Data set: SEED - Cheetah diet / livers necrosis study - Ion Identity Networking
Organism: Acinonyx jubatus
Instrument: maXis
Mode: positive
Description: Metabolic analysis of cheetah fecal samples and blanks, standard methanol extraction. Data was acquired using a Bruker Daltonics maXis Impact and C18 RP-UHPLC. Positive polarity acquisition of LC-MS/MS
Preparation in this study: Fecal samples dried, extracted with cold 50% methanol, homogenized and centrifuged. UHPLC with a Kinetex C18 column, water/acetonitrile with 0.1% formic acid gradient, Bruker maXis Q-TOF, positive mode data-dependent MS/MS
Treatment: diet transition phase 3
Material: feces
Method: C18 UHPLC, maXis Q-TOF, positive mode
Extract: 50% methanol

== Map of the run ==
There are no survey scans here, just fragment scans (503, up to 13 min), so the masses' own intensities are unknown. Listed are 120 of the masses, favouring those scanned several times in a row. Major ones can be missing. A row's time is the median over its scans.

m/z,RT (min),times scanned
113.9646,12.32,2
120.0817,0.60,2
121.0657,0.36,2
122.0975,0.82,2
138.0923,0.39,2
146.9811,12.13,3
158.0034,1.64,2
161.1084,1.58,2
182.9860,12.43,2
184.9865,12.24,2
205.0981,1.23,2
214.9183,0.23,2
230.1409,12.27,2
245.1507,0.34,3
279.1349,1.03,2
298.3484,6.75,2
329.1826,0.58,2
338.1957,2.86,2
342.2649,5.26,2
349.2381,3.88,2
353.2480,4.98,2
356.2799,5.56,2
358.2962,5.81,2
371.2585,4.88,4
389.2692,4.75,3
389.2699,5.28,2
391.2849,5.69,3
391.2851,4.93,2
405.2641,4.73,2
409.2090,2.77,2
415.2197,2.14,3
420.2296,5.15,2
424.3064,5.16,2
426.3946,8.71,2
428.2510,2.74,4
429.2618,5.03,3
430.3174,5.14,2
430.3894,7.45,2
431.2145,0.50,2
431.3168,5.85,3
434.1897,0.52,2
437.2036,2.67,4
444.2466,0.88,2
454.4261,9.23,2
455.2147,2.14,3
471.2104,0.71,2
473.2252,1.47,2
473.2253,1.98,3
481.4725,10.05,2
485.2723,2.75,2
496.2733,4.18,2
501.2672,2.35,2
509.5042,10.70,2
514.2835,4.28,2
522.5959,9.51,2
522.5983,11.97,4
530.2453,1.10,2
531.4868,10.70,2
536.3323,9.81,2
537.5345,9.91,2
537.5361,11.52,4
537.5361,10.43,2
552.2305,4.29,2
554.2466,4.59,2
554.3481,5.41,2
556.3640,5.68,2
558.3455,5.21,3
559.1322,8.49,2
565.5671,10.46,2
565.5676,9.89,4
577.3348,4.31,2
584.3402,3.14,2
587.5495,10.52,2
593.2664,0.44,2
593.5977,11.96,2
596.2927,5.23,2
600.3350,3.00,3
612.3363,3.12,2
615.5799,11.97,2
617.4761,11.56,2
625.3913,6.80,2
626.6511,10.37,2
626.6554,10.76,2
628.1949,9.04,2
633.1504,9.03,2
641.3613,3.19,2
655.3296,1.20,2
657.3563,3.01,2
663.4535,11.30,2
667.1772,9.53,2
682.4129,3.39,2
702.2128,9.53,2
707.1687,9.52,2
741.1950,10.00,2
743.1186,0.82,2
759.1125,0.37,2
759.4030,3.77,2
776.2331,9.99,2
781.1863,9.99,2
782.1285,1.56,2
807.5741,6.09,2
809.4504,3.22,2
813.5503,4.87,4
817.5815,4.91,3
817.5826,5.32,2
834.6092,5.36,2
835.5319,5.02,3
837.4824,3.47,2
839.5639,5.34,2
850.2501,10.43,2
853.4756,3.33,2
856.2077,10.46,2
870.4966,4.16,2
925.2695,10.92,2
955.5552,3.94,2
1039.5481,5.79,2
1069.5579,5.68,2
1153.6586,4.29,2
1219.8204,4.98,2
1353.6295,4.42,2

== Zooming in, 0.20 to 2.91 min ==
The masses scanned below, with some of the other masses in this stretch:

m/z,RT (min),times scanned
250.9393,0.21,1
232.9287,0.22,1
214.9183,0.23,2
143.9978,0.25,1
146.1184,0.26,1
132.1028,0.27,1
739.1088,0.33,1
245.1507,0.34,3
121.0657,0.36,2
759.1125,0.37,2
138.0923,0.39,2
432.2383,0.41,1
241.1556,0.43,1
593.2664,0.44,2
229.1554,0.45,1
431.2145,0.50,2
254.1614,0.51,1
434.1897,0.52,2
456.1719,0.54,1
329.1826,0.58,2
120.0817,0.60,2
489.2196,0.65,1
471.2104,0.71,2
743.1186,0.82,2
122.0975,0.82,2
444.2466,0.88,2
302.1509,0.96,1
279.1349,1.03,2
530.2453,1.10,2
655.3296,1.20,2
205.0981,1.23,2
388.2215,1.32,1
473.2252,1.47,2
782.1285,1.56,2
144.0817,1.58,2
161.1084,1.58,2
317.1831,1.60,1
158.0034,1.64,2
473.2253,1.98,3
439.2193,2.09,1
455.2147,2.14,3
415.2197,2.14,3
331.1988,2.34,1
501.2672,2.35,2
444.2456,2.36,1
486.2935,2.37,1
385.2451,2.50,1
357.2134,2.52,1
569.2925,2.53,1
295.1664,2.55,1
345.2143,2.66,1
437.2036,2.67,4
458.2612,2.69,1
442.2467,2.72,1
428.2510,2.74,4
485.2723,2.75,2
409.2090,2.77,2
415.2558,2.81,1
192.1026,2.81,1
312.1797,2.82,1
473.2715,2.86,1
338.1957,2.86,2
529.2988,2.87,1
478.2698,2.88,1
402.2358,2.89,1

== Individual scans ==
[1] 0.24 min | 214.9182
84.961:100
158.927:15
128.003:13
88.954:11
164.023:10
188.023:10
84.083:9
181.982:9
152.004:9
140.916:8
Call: Unassigned.

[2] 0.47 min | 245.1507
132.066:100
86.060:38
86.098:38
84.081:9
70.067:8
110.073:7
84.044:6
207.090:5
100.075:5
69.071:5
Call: Tentatively CC(C)CC(N)C(=O)N1CC(O)CC1C(=O)O or a related isomer (C11H20N2O4, [M+H]+). (p = 0.67). Likely class: Carboxylic acids and derivatives.
Fragment ions: 132.066: C5H10NO3+ (loss of C6H11NO); 100.075: C5H10NO+ (loss of C6H11NO3); 86.098: C5H12N+ (loss of C6H9NO4); 86.060: C4H8NO+ (loss of C7H13NO3); 84.081: C5H10N+ (loss of C6H11NO4); 84.044: C4H6NO+ (loss of C7H15NO3)

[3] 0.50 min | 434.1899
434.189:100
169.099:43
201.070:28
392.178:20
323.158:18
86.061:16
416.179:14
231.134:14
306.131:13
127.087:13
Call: Likely formula C17H31N5O4S2 ([M+H]+, ion C17H32N5O4S2+). This scan alone may not settle the call. (p = 0.81).
Fragment ions: 434.189: precursor; 416.179: C17H30N5O3S2+ (loss of H2O); 323.158: C12H27N4O2S2+ (loss of C5H5NO2); 231.134: C10H19N2O4+; 201.070: C8H13N2O2S+; 169.099: C8H13N2O2+; 127.087: C6H11N2O+; 86.061: C4H8NO+

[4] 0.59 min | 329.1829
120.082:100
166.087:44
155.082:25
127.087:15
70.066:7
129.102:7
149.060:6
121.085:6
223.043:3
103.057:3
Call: Likely formula C14H24N4O5 ([M+H]+, ion C14H25N4O5+). (p = 0.93). Likely class: Polypeptides. This scan alone may not settle the call.
Fragment ions: 166.087: C9H12NO2+ (loss of C5H13N3O3); 155.082: C7H11N2O2+ (loss of C7H14N2O3); 149.060: C9H9O2+ (loss of C5H16N4O3); 129.102: C6H13N2O+; 127.087: C6H11N2O+; 120.082: C8H10N+; 70.066: C4H8N+
Ranked candidates for C14H24N4O5 [M+H]+: CC(C)C(NC(=O)CNC(=O)C1CCCN1)C(=O)NCC(=O)O (in silico), p=0.20; none of these, p=0.80

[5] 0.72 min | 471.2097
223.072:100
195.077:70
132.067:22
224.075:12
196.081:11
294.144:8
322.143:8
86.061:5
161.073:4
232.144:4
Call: Small ions: 132.067 C5H10NO3+, 86.061 C4H8NO+.

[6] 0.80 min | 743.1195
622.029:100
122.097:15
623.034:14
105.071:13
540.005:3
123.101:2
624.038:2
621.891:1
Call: Small ions: 122.097 C8H12N+, 105.071 C8H9+.

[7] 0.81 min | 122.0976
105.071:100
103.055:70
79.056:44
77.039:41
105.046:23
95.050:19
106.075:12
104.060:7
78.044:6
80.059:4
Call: Mass differences fit NH3 to 105.071, C2H7N to 77.039. Small ions: 105.071 C8H9+, 79.056 C6H7+, 77.039 C6H5+.

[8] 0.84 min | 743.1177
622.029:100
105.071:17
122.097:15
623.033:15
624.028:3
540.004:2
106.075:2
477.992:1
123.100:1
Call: Small ions: 122.097 C8H12N+, 105.071 C8H9+.

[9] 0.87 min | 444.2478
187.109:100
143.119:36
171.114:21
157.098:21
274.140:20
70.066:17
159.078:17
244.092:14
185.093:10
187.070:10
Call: Small ions: 70.066 C4H8N+. Commonly read as 70.066 (proline immonium), though other structures fit.

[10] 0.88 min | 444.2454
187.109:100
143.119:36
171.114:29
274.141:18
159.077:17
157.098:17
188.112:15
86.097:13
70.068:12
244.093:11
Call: Likely formula C19H33N5O7 ([M+H]+, ion C19H34N5O7+). This scan alone may not settle the call. (p = 0.76).
Fragment ions: 274.141: C11H20N3O5+ (loss of C8H14N2O2); 187.109: C8H15N2O3+; 171.114: C8H15N2O2+; 159.077: C6H11N2O3+; 157.098: C7H13N2O2+; 143.119: C7H15N2O+; 86.097: C5H12N+
Ranked candidates for C19H33N5O7 [M+H]+: CC(C)C(N)C(=O)NCC(=O)NC(C(=O)N1CC(O)CC1C(=O)NCC(=O)O)C(C)C, p=0.13; none of these, p=0.87

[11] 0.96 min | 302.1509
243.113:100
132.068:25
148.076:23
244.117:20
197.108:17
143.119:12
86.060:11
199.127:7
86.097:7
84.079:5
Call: Ion formula probably C16H20N3O3+. This spectrum alone may not be enough to confirm it. (p = 0.51).
Fragment ions: 243.113: C14H15N2O2+ (loss of C2H5NO); 197.108: C13H13N2+ (loss of C3H7NO3); 148.076: C9H10NO+ (loss of C7H10N2O2); 143.119: C7H15N2O+ (loss of C9H5NO2); 86.097: C5H12N+; 86.060: C4H8NO+
Ranked candidates for C16H19N3O3 [M+H]+: prolyltryptophan, O=C(O)C(Cc1c[nH]c2ccccc12)NC(=O)C1CCCN1, p=0.32; none of these, p=0.68

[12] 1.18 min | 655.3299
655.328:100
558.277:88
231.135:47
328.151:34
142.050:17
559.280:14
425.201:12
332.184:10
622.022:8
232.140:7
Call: Small ions: 142.050 C6H8NO3+.

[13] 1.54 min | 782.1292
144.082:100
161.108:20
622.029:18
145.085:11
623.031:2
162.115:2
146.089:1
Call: Small ions: 161.108 C10H13N2+, 144.082 C10H10N+.

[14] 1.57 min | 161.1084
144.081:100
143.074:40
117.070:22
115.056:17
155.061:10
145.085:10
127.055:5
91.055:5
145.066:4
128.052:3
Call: Likely Tryptamine, NCCc1c[nH]c2ccccc12 (C10H12N2, [M+H]+). (p = 0.83). Likely class: Indoles and derivatives.
Fragment ions: 144.081: C10H10N+ (loss of NH3); 143.074: C10H9N+•; 117.070: C9H9+ (loss of CH4N2); 115.056: C9H7+ (loss of CH6N2); 91.055: C7H7+ (loss of C3H6N2)
Ranked candidates for C10H12N2 [M+H]+: Tryptamine, NCCc1c[nH]c2ccccc12, p=0.83; none of these, p=0.17

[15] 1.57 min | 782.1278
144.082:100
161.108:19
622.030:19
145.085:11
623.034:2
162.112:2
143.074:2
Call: Small ions: 161.108 C10H13N2+, 144.082 C10H10N+.

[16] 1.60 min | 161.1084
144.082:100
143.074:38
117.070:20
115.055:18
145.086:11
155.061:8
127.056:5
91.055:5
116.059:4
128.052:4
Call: Likely Tryptamine, NCCc1c[nH]c2ccccc12 (C10H12N2, [M+H]+). (p = 0.83). Likely class: Indoles and derivatives.
Fragment ions: 144.082: C10H10N+ (loss of NH3); 143.074: C10H9N+•; 117.070: C9H9+ (loss of CH4N2); 115.055: C9H7+ (loss of CH6N2); 91.055: C7H7+ (loss of C3H6N2)
Ranked candidates for C10H12N2 [M+H]+: Tryptamine, NCCc1c[nH]c2ccccc12, p=0.83; none of these, p=0.17

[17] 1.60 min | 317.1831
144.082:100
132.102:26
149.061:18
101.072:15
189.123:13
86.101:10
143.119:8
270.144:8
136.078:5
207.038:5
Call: Ion formula probably C13H25N4O5+. This spectrum alone may not be enough to confirm it. (p = 0.73).
Fragment ions: 149.061: C9H9O2+; 144.082: C10H10N+; 143.119: C7H15N2O+ (loss of C6H10N2O4); 132.102: C6H14NO2+ (loss of C7H11N3O3); 101.072: C4H9N2O+
Ranked candidates for C13H24N4O5 [M+H]+: Gly-Leu-Gln, CC(C)CC(NC(=O)CN)C(=O)NC(CCC(N)=O)C(=O)O, p=0.11; Gly-Ile-Gln, CCC(C)C(NC(=O)CN)C(=O)NC(CCC(N)=O)C(=O)O, p=0.08; none of these, p=0.81

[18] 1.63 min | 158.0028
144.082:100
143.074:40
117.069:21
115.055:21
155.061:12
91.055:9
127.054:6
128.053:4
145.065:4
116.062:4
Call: Unknown.

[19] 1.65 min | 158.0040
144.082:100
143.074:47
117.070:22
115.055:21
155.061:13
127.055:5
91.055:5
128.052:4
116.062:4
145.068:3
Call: Unassigned.

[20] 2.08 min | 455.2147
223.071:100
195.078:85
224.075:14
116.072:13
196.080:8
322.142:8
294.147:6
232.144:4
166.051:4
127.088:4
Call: Ion formula probably C20H31N4O8+. This spectrum alone may not be enough to confirm it. (p = 0.71).
Fragment ions: 322.142: C15H20N3O5+ (loss of C5H11NO3); 294.147: C14H20N3O4+ (loss of C6H11NO4); 223.071: C10H11N2O4+; 195.078: C9H11N2O3+; 166.051: C8H8NO3+; 127.088: C6H11N2O+; 116.072: C5H10NO2+
Ranked candidates for C20H30N4O8 [M+H]+: CC(C)C(NC(=O)C1CCCN1C(=O)C(CCC(=O)O)NC(=O)C1CCC(=O)N1)C(=O)O (in silico), p=0.13; none of these, p=0.87

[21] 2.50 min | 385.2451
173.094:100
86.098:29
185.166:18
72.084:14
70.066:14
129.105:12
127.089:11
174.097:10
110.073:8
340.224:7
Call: Ion formula probably C18H33N4O5+. This spectrum alone may not be enough to confirm it. (p = 0.56).
Fragment ions: 340.224: C17H30N3O4+ (loss of CH3NO); 185.166: C10H21N2O+; 173.094: C7H13N2O3+; 110.073: C5H8N3+; 70.066: C4H8N+

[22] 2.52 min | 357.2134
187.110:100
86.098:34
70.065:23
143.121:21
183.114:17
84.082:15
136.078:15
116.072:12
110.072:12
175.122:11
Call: Ion formula probably C16H29N4O5+. (p = 0.76).
Fragment ions: 187.110: C8H15N2O3+ (loss of C8H14N2O2); 183.114: C9H15N2O2+ (loss of C7H14N2O3); 116.072: C5H10NO2+; 110.072: C5H8N3+; 84.082: C5H10N+; 70.065: C4H8N+

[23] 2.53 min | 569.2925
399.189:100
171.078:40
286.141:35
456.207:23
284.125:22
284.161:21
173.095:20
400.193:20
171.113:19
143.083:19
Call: Ion formula probably C25H41N6O9+. (p = 0.69).
Fragment ions: 399.189: C17H27N4O7+ (loss of C8H14N2O2); 286.141: C12H20N3O5+; 284.125: C12H18N3O5+; 173.095: C10H11N3+•; 171.113: C8H15N2O2+; 171.078: C7H11N2O3+; 143.083: C6H11N2O2+

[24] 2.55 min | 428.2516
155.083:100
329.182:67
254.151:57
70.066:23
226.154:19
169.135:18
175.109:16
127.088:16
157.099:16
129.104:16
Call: Likely CC(C)C(N)C(=O)N1CCCC1C(=O)NCC(=O)NC(C(=O)NCC(=O)O)C(C)C or a close isomer (C19H33N5O6, [M+H]+). (p = 0.74). Likely class: Polypeptides.
Fragment ions: 254.151: C12H20N3O3+ (loss of C7H14N2O3); 175.109: C7H15N2O3+; 169.135: C9H17N2O+; 157.099: C7H13N2O2+; 155.083: C7H11N2O2+; 129.104: C6H13N2O+; 127.088: C6H11N2O+; 70.066: C4H8N+

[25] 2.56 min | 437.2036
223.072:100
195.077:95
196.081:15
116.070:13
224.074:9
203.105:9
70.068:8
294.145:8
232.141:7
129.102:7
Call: Ion formula probably C20H29N4O7+. (p = 0.58).
Fragment ions: 223.072: C10H11N2O4+; 203.105: C8H15N2O4+; 195.077: C9H11N2O3+; 129.102: C6H13N2O+; 116.070: C5H10NO2+

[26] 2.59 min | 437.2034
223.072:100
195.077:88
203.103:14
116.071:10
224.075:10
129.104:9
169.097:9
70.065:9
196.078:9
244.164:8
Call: Small ions: 129.104 C6H13N2O+, 116.071 C5H10NO2+, 70.065 C4H8N+.

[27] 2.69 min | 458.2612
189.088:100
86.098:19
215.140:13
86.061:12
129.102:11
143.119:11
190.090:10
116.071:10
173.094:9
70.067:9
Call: Small ions: 116.071 C5H10NO2+, 86.098 C5H12N+, 86.061 C4H8NO+. Commonly read as 86.098 (leucine or isoleucine immonium), though other structures fit.

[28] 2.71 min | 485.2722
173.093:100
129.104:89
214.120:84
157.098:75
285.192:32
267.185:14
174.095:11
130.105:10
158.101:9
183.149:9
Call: Likely formula C21H36N6O7 ([M+H]+, ion C21H37N6O7+). (p = 0.88). Likely class: Polypeptides.
Fragment ions: 285.192: C13H25N4O3+; 214.120: C9H16N3O3+; 173.093: C7H13N2O3+; 157.098: C7H13N2O2+; 129.104: C6H13N2O+
Ranked candidates for C21H36N6O7 [M+H]+: CC(C)C(NC(=O)CN)C(=O)NCC(=O)NC(C(=O)N1CCCC1C(=O)NCC(=O)O)C(C)C (in silico), p=0.19; none of these, p=0.81

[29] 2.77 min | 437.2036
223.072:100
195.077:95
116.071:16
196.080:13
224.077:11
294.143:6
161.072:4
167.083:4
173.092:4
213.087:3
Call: Ion formula probably C20H29N4O7+. (p = 0.58).
Fragment ions: 223.072: C10H11N2O4+; 195.077: C9H11N2O3+; 161.072: C9H9N2O+; 116.071: C5H10NO2+

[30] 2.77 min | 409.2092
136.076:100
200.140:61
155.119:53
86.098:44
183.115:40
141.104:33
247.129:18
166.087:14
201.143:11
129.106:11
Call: Tentatively Asn-Leu-Tyr, CC(C)CC(NC(=O)C(N)CC(N)=O)C(=O)NC(Cc1ccc(O)cc1)C(=O)O or a related isomer (C19H28N4O6, [M+H]+). (p = 0.52). Likely class: Polypeptides.
Fragment ions: 247.129: C10H19N2O5+ (loss of C9H10N2O); 200.140: C9H18N3O2+; 183.115: C9H15N2O2+; 166.087: C9H12NO2+; 155.119: C8H15N2O+; 141.104: C7H13N2O+; 136.076: C8H10NO+; 86.098: C5H12N+
Ranked candidates for C19H28N4O6 [M+H]+: Asn-Leu-Tyr, CC(C)CC(NC(=O)C(N)CC(N)=O)C(=O)NC(Cc1ccc(O)cc1)C(=O)O, p=0.42; Asn-Ile-Tyr, CCC(C)C(NC(=O)C(N)CC(N)=O)C(=O)NC(Cc1ccc(O)cc1)C(=O)O, p=0.10; none of these, p=0.48

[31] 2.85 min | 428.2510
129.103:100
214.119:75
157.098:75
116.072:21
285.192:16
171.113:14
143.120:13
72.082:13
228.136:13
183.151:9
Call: Tentatively CC(C)C(NC(=O)CN)C(=O)NCC(=O)NC(C(=O)N1CCCC1C(=O)O)C(C)C or a related isomer (C19H33N5O6, [M+H]+). (p = 0.59). Likely class: Polypeptides.
Fragment ions: 285.192: C13H25N4O3+ (loss of C6H9NO3); 228.136: C10H18N3O3+; 214.119: C9H16N3O3+; 183.151: C10H19N2O+; 157.098: C7H13N2O2+; 143.120: C7H15N2O+; 129.103: C6H13N2O+; 116.072: C5H10NO2+; 72.082: C4H10N+

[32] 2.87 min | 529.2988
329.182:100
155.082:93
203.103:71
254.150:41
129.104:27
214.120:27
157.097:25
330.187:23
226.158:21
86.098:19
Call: Unassigned.

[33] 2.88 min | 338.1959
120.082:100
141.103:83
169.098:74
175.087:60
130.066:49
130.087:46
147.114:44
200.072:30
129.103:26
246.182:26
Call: Small ions: 130.066 C9H8N+, 120.082 C8H10N+. Commonly read as 130.066 (indole methylene), 120.082 (phenylalanine immonium), though other structures fit.

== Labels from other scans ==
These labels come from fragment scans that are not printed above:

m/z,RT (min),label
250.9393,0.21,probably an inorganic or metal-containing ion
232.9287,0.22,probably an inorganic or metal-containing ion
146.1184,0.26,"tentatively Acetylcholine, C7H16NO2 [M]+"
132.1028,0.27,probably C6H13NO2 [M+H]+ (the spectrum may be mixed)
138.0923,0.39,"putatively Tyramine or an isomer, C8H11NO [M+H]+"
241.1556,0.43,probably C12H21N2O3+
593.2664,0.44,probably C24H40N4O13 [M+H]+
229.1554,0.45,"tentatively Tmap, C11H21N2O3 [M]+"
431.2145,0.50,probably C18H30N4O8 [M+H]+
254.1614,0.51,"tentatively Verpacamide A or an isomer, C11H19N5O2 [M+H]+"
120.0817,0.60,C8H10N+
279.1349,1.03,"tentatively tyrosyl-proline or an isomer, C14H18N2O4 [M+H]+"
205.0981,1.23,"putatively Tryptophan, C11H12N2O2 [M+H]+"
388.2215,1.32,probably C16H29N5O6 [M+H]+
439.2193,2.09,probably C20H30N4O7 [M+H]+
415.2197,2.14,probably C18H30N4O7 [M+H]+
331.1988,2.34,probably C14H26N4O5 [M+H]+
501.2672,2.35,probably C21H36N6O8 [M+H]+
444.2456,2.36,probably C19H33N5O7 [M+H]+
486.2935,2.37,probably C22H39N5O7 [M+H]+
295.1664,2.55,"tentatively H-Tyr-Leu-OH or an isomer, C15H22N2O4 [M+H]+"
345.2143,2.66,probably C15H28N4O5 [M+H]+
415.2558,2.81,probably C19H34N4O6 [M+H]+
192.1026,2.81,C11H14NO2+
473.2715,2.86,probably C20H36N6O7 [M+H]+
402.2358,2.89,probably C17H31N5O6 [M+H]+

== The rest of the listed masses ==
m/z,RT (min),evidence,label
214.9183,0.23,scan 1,unlabelled
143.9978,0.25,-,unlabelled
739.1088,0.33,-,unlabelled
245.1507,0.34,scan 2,"tentatively CC(C)CC(N)C(=O)N1CC(O)CC1C(=O)O or an isomer, C11H20N2O4 [M+H]+"
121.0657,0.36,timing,probably [M+H-NH3]+ of the molecule that gives 138.0923 (putatively Tyramine or an isomer)
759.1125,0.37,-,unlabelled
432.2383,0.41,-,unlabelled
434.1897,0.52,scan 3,probably C17H31N5O4S2 [M+H]+
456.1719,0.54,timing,probably [M+Na]+ of the molecule that gives 434.1897 (C17H31N5O4S2)
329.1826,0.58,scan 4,probably C14H24N4O5 [M+H]+
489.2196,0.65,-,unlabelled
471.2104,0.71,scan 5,unlabelled
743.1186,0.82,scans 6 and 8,unlabelled
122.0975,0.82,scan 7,unlabelled
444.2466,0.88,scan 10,probably C19H33N5O7 [M+H]+
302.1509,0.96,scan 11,tentatively C16H20N3O3+
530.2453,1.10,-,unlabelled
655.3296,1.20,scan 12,unlabelled
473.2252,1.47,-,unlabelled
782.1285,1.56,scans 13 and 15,unlabelled
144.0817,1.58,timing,probably [M+H-NH3]+ of the molecule that gives 161.1084 (likely Tryptamine)
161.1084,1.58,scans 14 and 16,"likely Tryptamine, C10H12N2 [M+H]+"
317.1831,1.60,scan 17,tentatively C13H25N4O5+
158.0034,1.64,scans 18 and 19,unlabelled
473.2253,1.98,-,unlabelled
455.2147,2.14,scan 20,tentatively C20H31N4O8+
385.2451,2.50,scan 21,tentatively C18H33N4O5+
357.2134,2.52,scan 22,tentatively C16H29N4O5+
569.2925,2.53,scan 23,tentatively C25H41N6O9+
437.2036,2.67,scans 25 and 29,tentatively C20H29N4O7+
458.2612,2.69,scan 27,unlabelled
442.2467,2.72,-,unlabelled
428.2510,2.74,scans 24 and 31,"likely CC(C)C(N)C(=O)N1CCCC1C(=O)NCC(=O)NC(C(=O)NCC(=O)O)C(C)C or an isomer, C19H33N5O6 [M+H]+"
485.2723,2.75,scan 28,probably C21H36N6O7 [M+H]+
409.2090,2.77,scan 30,"tentatively Asn-Leu-Tyr or an isomer, C19H28N4O6 [M+H]+"
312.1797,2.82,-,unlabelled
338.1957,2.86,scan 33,unlabelled
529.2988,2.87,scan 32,unlabelled
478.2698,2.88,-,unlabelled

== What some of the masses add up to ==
- At 0.39 min, 2 masses probably come from one molecule, putatively Tyramine or an isomer (C8H11NO): 138.0923 [M+H]+ and 121.0657 [M+H-NH3]+.
- At 0.52 min, 2 masses probably come from one molecule, C17H31N5O4S2: 434.1897 [M+H]+ and 456.1719 [M+Na]+.
- At 1.58 min, 2 masses probably come from one molecule, likely Tryptamine (C10H12N2): 161.1084 [M+H]+ and 144.0817 [M+H-NH3]+.